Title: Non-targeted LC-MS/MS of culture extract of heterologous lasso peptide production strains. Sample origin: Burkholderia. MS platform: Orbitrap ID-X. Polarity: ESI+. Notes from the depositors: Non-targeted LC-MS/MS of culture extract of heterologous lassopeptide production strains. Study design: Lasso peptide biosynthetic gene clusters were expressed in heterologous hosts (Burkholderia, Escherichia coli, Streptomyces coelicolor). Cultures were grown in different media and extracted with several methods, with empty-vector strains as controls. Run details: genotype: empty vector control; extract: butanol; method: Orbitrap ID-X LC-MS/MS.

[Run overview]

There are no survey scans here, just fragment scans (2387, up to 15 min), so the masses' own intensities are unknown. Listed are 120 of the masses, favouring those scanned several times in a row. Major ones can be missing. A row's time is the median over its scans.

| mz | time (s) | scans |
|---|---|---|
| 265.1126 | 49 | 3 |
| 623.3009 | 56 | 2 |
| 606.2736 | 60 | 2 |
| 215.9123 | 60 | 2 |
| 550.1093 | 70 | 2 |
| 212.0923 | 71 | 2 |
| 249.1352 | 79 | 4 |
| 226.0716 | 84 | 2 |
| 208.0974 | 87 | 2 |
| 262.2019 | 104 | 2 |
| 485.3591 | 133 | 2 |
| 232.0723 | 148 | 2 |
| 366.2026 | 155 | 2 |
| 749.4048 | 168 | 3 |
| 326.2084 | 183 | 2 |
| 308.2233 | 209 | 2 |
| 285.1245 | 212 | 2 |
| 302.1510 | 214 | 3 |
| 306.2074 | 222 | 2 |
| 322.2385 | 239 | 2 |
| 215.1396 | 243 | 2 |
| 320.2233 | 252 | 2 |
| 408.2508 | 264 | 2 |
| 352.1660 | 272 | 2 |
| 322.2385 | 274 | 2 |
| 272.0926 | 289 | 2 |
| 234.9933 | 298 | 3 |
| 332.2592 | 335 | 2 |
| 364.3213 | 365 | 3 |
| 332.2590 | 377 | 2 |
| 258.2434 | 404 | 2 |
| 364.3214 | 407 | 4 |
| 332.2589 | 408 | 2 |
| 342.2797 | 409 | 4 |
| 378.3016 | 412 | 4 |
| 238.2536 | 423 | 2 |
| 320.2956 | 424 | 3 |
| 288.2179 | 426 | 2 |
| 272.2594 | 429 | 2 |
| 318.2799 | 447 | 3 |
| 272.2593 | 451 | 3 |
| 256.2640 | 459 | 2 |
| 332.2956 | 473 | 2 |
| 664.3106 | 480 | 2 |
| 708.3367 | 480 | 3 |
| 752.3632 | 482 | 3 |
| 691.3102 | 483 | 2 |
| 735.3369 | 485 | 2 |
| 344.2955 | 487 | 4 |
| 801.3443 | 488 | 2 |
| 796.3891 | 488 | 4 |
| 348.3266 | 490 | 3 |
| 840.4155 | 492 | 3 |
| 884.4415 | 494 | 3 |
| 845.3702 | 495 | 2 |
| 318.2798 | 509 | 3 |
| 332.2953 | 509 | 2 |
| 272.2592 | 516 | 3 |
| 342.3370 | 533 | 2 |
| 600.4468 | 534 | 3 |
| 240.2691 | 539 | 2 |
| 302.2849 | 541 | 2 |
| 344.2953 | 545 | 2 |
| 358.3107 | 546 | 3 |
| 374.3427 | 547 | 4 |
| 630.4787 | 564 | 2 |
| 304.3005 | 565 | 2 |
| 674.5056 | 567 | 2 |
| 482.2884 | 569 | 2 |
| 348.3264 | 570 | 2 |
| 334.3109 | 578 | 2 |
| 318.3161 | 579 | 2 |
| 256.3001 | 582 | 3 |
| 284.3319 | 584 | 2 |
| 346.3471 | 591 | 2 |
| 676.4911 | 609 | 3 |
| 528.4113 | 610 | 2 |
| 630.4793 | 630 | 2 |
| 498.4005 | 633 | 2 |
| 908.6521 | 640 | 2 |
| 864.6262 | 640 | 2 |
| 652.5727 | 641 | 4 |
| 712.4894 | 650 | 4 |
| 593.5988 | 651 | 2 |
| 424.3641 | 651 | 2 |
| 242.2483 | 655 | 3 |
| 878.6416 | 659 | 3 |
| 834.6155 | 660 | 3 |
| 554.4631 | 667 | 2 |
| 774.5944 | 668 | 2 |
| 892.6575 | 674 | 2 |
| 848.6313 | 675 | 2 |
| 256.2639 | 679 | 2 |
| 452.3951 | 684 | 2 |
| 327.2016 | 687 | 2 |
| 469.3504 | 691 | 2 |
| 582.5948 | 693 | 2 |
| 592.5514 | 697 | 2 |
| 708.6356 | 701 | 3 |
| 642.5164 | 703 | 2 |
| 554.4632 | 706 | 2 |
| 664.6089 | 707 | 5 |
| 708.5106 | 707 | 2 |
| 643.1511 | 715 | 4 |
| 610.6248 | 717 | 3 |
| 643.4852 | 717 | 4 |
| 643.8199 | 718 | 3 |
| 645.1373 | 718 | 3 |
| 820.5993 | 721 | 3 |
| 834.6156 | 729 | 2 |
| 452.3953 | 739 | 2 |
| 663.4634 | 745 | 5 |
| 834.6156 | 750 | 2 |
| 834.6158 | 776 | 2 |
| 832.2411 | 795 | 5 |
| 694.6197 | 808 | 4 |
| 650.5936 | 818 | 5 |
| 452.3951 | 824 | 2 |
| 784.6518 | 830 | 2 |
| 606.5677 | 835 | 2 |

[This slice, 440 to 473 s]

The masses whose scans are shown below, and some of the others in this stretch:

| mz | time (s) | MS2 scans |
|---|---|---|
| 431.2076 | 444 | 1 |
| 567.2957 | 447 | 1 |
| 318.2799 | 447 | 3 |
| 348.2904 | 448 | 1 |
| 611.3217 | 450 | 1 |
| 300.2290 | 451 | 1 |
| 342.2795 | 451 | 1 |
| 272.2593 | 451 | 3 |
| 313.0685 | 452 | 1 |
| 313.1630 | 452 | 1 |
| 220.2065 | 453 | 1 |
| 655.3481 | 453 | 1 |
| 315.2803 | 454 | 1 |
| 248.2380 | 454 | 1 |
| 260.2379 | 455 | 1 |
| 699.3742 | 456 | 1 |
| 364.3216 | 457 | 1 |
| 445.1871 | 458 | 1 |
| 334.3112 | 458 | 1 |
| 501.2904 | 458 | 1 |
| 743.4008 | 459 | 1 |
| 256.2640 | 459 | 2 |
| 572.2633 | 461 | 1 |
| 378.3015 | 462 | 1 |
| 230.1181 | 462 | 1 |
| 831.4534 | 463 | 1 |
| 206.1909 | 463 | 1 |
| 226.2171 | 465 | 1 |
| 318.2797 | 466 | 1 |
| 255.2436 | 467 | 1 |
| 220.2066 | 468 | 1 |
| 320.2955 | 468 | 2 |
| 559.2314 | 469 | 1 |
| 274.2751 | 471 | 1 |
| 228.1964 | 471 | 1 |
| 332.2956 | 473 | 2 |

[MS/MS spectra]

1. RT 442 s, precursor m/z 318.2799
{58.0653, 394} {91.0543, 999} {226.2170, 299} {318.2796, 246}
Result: C21H36NO+; most likely C21H36NO as [M]+. No structure assigned. Likely class: Benzene and substituted derivatives.
Candidates for C21H36NO [M]+, with the chance of each:
- CC(=O)CCCCCCCCCC[N+](C)(C)Cc1ccccc1 (in silico): 23%
- not listed: 77%
Peak formulas, by exact mass:
- 58.0653 = C3H8N+
- 91.0543 = C7H7+
- 226.2170 = C14H28NO+ loss of C7H8
- 318.2796 = C21H36NO+ precursor

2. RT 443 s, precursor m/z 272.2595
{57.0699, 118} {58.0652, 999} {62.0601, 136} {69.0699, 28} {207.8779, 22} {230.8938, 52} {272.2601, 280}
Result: Ion formula C16H34NO2+; adduct and structure open.
Peak formulas, by exact mass:
- 57.0699 = C4H9+
- 58.0652 = C3H8N+
- 62.0601 = C2H8NO+
- 272.2601 = C16H34NO2+ precursor

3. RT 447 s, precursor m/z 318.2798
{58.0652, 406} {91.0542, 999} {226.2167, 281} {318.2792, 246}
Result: C21H36NO+; most likely C21H36NO as [M]+. No structure assigned. Likely class: Benzene and substituted derivatives.
Candidates for C21H36NO [M]+, with the chance of each:
- CC(=O)CCCCCCCCCC[N+](C)(C)Cc1ccccc1 (in silico): 23%
- not listed: 77%
Peak formulas, by exact mass:
- 58.0652 = C3H8N+
- 91.0542 = C7H7+
- 226.2167 = C14H28NO+ loss of C7H8
- 318.2792 = C21H36NO+ precursor

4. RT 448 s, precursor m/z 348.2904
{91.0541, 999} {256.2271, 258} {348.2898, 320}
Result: C22H38NO2+; most likely C22H38NO2 as [M]+. No structure assigned. Likely class: Benzene and substituted derivatives.
Candidates for C22H38NO2 [M]+, with the chance of each:
- C[N+](C)(CCCCCCCCCCCCC(=O)O)Cc1ccccc1 (in silico): 16%
- Benzyl-(1-methoxycarbonyl-undecyl)-dimethyl-ammonium, CCCCCCCCCCC(C(=O)OC)[N+](C)(C)Cc1ccccc1: 7%
- not listed: 77%
Peak formulas, by exact mass:
- 91.0541 = C7H7+
- 256.2271 = C15H30NO2+ loss of C7H8
- 348.2898 = C22H38NO2+ precursor

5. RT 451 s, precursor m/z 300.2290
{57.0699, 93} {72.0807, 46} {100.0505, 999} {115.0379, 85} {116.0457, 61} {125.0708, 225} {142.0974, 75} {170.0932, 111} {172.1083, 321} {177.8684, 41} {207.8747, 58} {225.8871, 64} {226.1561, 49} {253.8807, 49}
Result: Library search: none. Candidate ion formulas, none certain: C15H30N3O3+ 0.68. Top candidate: [M+H]+ of C15H29N3O3. If C15H30N3O3+: assigned ions: 172.1083 C7H14N3O2+, 170.0932 C7H12N3O2+, 142.0974 C6H12N3O+, 125.0708 C6H9N2O+, 116.0457 C3H6N3O2+, 100.0505 C3H6N3O+, 72.0807 C4H10N+, 57.0699 C4H9+.

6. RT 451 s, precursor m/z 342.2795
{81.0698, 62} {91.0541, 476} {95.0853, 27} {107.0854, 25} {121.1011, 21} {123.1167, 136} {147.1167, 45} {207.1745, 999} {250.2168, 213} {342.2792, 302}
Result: Ion formula C23H36NO+; adduct and structure open.
Peak formulas, by exact mass:
- 81.0698 = C6H9+
- 91.0541 = C7H7+
- 123.1167 = C9H15+
- 147.1167 = C11H15+
- 207.1745 = C14H23O+
- 250.2168 = C16H28NO+ loss of C7H8
- 342.2792 = C23H36NO+ precursor

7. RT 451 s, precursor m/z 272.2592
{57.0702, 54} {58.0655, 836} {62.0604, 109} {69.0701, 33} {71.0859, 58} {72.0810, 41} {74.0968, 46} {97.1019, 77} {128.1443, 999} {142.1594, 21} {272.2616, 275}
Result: C16H34NO2+; most likely C16H33NO2 as [M+H]+. No structure assigned.
Peak formulas, by exact mass:
- 57.0702 = C4H9+
- 58.0655 = C3H8N+
- 62.0604 = C2H8NO+
- 71.0859 = C5H11+
- 72.0810 = C4H10N+
- 74.0968 = C4H12N+
- 97.1019 = C7H13+
- 128.1443 = C8H18N+

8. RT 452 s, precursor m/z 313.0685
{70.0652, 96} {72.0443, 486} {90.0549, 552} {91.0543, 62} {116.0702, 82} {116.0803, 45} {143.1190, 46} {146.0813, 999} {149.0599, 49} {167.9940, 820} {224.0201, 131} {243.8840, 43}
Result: C13H17N2O3S2+; most likely C13H16N2O3S2 as [M+H]+. No structure assigned. Likely class: Benzothiazoles.
Peak formulas, by exact mass:
- 70.0652 = C4H8N+
- 72.0443 = C3H6NO+
- 90.0549 = C3H8NO2+
- 91.0543 = C7H7+
- 116.0702 = C5H10NO2+
- 146.0813 = C6H12NO3+
- 149.0599 = C9H9O2+
- 167.9940 = C7H6NS2+
- 224.0201 = C10H10NOS2+ loss of C3H7NO2

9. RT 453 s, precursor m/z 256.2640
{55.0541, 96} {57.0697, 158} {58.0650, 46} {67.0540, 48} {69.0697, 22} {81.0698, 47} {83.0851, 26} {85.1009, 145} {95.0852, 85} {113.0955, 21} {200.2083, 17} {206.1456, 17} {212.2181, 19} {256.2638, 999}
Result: Ion formula C16H34NO+; adduct and structure open.
Peak formulas, by exact mass:
- 55.0541 = C4H7+
- 57.0697 = C4H9+
- 58.0650 = C3H8N+
- 67.0540 = C5H7+
- 69.0697 = C5H9+
- 81.0698 = C6H9+
- 83.0851 = C6H11+
- 85.1009 = C6H13+
- 95.0852 = C7H11+
- 113.0955 = C7H13O+
- 256.2638 = C16H34NO+ precursor

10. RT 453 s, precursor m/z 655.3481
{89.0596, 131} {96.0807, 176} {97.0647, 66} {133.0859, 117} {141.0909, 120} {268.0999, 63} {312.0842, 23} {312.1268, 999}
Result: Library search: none. Candidate ion formulas, none certain: C29H55N2O12S+ 0.13. Small ions: 141.0909 C8H13O2+, 133.0859 C6H13O3+, 97.0647 C6H9O+, 96.0807 C6H10N+, 89.0596 C4H9O2+.

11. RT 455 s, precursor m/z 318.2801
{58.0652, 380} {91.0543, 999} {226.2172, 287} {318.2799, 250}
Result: C21H36NO+; most likely C21H36NO as [M]+. No structure assigned. Likely class: Benzene and substituted derivatives.
Candidates for C21H36NO [M]+, with the chance of each:
- CC(=O)CCCCCCCCCC[N+](C)(C)Cc1ccccc1 (in silico): 23%
- not listed: 77%
Peak formulas, by exact mass:
- 58.0652 = C3H8N+
- 91.0543 = C7H7+
- 226.2172 = C14H28NO+ loss of C7H8
- 318.2799 = C21H36NO+ precursor

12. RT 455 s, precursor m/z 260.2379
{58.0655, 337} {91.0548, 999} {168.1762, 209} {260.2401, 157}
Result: C18H30N+; most likely C18H29N as [M+H]+. No structure assigned.
Candidates for C18H29N [M+H]+, with the chance of each:
- N-benzyl-5-cyclohexylpentan-1-amine, c1ccc(CNCCCCCC2CCCCC2)cc1: 6%
- N-benzyl-N-methyldec-9-en-1-amine, C=CCCCCCCCCN(C)Cc1ccccc1: 4%
- not listed: 90%
Peak formulas, by exact mass:
- 58.0655 = C3H8N+
- 91.0548 = C7H7+
- 260.2401 = C18H30N+ precursor

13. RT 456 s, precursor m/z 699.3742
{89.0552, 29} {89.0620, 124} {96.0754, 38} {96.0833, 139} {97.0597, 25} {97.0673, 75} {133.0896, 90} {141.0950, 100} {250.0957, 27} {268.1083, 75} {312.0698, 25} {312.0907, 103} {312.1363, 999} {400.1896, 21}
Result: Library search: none. Candidate ion formulas, none certain: C38H50F3N4O5+ 0.46.

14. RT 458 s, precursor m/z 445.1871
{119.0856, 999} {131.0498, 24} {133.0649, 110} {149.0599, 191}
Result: Ion formula C24H29O8+; adduct and structure open.
Peak formulas, by exact mass:
- 119.0856 = C9H11+
- 133.0649 = C9H9O+
- 149.0599 = C9H9O2+

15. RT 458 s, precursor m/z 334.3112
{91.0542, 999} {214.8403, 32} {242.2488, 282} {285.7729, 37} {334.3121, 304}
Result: Ion formula C22H40NO+; adduct and structure open. Likely class: Benzene and substituted derivatives.
Peak formulas, by exact mass:
- 91.0542 = C7H7+
- 334.3121 = C22H40NO+ precursor

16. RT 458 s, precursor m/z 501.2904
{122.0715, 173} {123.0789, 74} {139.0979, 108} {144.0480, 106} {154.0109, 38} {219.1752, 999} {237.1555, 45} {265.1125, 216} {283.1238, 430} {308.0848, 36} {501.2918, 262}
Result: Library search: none. No confident formula. Small ions: 139.0979 C6H11N4+, 122.0715 C6H8N3+.

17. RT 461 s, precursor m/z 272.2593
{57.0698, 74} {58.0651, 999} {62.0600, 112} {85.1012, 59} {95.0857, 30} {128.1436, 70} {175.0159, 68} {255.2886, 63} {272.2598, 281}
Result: Ion formula C16H34NO2+; adduct and structure open. Possibly formed in the source.
Peak formulas, by exact mass:
- 57.0698 = C4H9+
- 58.0651 = C3H8N+
- 62.0600 = C2H8NO+
- 85.1012 = C6H13+
- 128.1436 = C8H18N+
- 272.2598 = C16H34NO2+ precursor

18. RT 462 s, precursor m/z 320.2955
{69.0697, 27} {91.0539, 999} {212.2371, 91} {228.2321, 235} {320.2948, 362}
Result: Ion formula C21H38NO+; adduct and structure open. Likely class: Benzene and substituted derivatives.
Peak formulas, by exact mass:
- 91.0539 = C7H7+
- 212.2371 = C14H30N+
- 228.2321 = C14H30NO+ loss of C7H8
- 320.2948 = C21H38NO+ precursor

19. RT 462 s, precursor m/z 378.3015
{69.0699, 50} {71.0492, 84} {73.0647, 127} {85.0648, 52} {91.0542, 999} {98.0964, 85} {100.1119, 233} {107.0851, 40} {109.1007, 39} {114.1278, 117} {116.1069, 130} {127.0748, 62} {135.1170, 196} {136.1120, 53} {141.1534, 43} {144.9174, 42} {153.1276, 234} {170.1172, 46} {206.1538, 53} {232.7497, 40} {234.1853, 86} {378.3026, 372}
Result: Ion formula C23H40NO3+; adduct and structure open.
Peak formulas, by exact mass:
- 69.0699 = C5H9+
- 71.0492 = C4H7O+
- 73.0647 = C4H9O+
- 85.0648 = C5H9O+
- 91.0542 = C7H7+
- 98.0964 = C6H12N+
- 100.1119 = C6H14N+
- 114.1278 = C7H16N+
- 116.1069 = C6H14NO+
- 127.0748 = C7H11O2+
- 135.1170 = C10H15+
- 136.1120 = C9H14N+
- 153.1276 = C10H17O+
- 170.1172 = C9H16NO2+
- 206.1538 = C13H20NO+
- 234.1853 = C15H24NO+
- 378.3026 = C23H40NO3+ precursor

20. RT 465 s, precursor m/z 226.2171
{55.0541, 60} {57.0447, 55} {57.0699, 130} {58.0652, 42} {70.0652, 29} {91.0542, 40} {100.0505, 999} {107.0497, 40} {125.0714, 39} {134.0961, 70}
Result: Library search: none. No confident formula. Small ions: 57.0699 C4H9+, 55.0541 C4H7+.

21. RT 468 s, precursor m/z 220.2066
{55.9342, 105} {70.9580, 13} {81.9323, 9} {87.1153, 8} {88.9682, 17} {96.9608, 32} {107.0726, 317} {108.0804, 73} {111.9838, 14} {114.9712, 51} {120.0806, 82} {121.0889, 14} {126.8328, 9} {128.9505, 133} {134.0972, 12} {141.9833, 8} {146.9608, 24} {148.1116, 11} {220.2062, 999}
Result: Best ion formula, uncertain: C15H26N+.
Peak formulas, by exact mass:
- 107.0726 = C7H9N+•
- 108.0804 = C7H10N+
- 120.0806 = C8H10N+
- 220.2062 = C15H26N+ precursor

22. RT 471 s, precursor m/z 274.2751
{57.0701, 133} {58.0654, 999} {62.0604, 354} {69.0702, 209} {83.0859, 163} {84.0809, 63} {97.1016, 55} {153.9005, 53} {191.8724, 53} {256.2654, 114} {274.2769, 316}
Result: C16H36NO2+; most likely C16H35NO2 as [M+H]+. No structure assigned.
Candidates for C16H35NO2 [M+H]+, with the chance of each:
- 2-hydroxy-N,N-dimethyltetradecan-1-amine oxide, CCCCCCCCCCCCC(O)C[N+](C)(C)[O-]: 10%
- 14-hydroxy-N,N-dimethyltetradecan-1-amine oxide, C[N+](C)([O-])CCCCCCCCCCCCCCO: 10%
- not listed: 80%
Peak formulas, by exact mass:
- 57.0701 = C4H9+
- 58.0654 = C3H8N+
- 62.0604 = C2H8NO+
- 69.0702 = C5H9+
- 83.0859 = C6H11+
- 84.0809 = C5H10N+
- 97.1016 = C7H13+
- 274.2769 = C16H36NO2+ precursor

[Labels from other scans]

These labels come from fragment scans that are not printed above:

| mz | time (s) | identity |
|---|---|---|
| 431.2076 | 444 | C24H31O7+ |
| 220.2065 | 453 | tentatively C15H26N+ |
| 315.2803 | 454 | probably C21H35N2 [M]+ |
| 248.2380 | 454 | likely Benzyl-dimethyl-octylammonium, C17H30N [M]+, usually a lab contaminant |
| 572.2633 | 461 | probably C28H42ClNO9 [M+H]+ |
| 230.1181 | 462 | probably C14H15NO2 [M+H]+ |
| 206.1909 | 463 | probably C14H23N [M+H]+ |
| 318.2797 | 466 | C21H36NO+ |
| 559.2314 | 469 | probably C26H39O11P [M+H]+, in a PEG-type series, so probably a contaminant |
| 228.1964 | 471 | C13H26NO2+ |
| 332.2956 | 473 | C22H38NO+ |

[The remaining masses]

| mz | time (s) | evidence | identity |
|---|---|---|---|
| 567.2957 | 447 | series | likely a PEG-type polymer or detergent, in a series 44.026 Da apart in neutral mass |
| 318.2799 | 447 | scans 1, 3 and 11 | probably C21H36NO [M]+ |
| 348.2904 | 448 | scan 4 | probably C22H38NO2 [M]+ |
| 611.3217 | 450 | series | likely a PEG-type polymer or detergent, in a series 44.026 Da apart in neutral mass |
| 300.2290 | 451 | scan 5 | unlabelled |
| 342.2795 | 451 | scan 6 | C23H36NO+ |
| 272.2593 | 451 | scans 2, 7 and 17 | probably C16H33NO2 [M+H]+ |
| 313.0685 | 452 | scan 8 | probably C13H16N2O3S2 [M+H]+ |
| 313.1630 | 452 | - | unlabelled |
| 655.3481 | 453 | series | likely a PEG-type polymer or detergent, in a series 44.026 Da apart in neutral mass |
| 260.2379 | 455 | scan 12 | probably C18H29N [M+H]+ |
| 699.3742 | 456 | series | likely a PEG-type polymer or detergent, in a series 44.026 Da apart in neutral mass |
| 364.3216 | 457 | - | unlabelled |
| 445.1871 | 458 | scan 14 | C24H29O8+ |
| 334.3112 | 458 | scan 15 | C22H40NO+ |
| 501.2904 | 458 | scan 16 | unlabelled |
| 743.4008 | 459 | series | likely a PEG-type polymer or detergent, in a series 44.026 Da apart in neutral mass |
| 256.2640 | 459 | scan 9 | C16H34NO+ |
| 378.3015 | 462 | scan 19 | C23H40NO3+ |
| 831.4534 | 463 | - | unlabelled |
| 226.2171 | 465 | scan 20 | unlabelled |
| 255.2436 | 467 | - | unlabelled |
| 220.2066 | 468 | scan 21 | tentatively C15H26N+ |
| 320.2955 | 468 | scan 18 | C21H38NO+ |
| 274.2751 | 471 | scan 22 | probably C16H35NO2 [M+H]+ |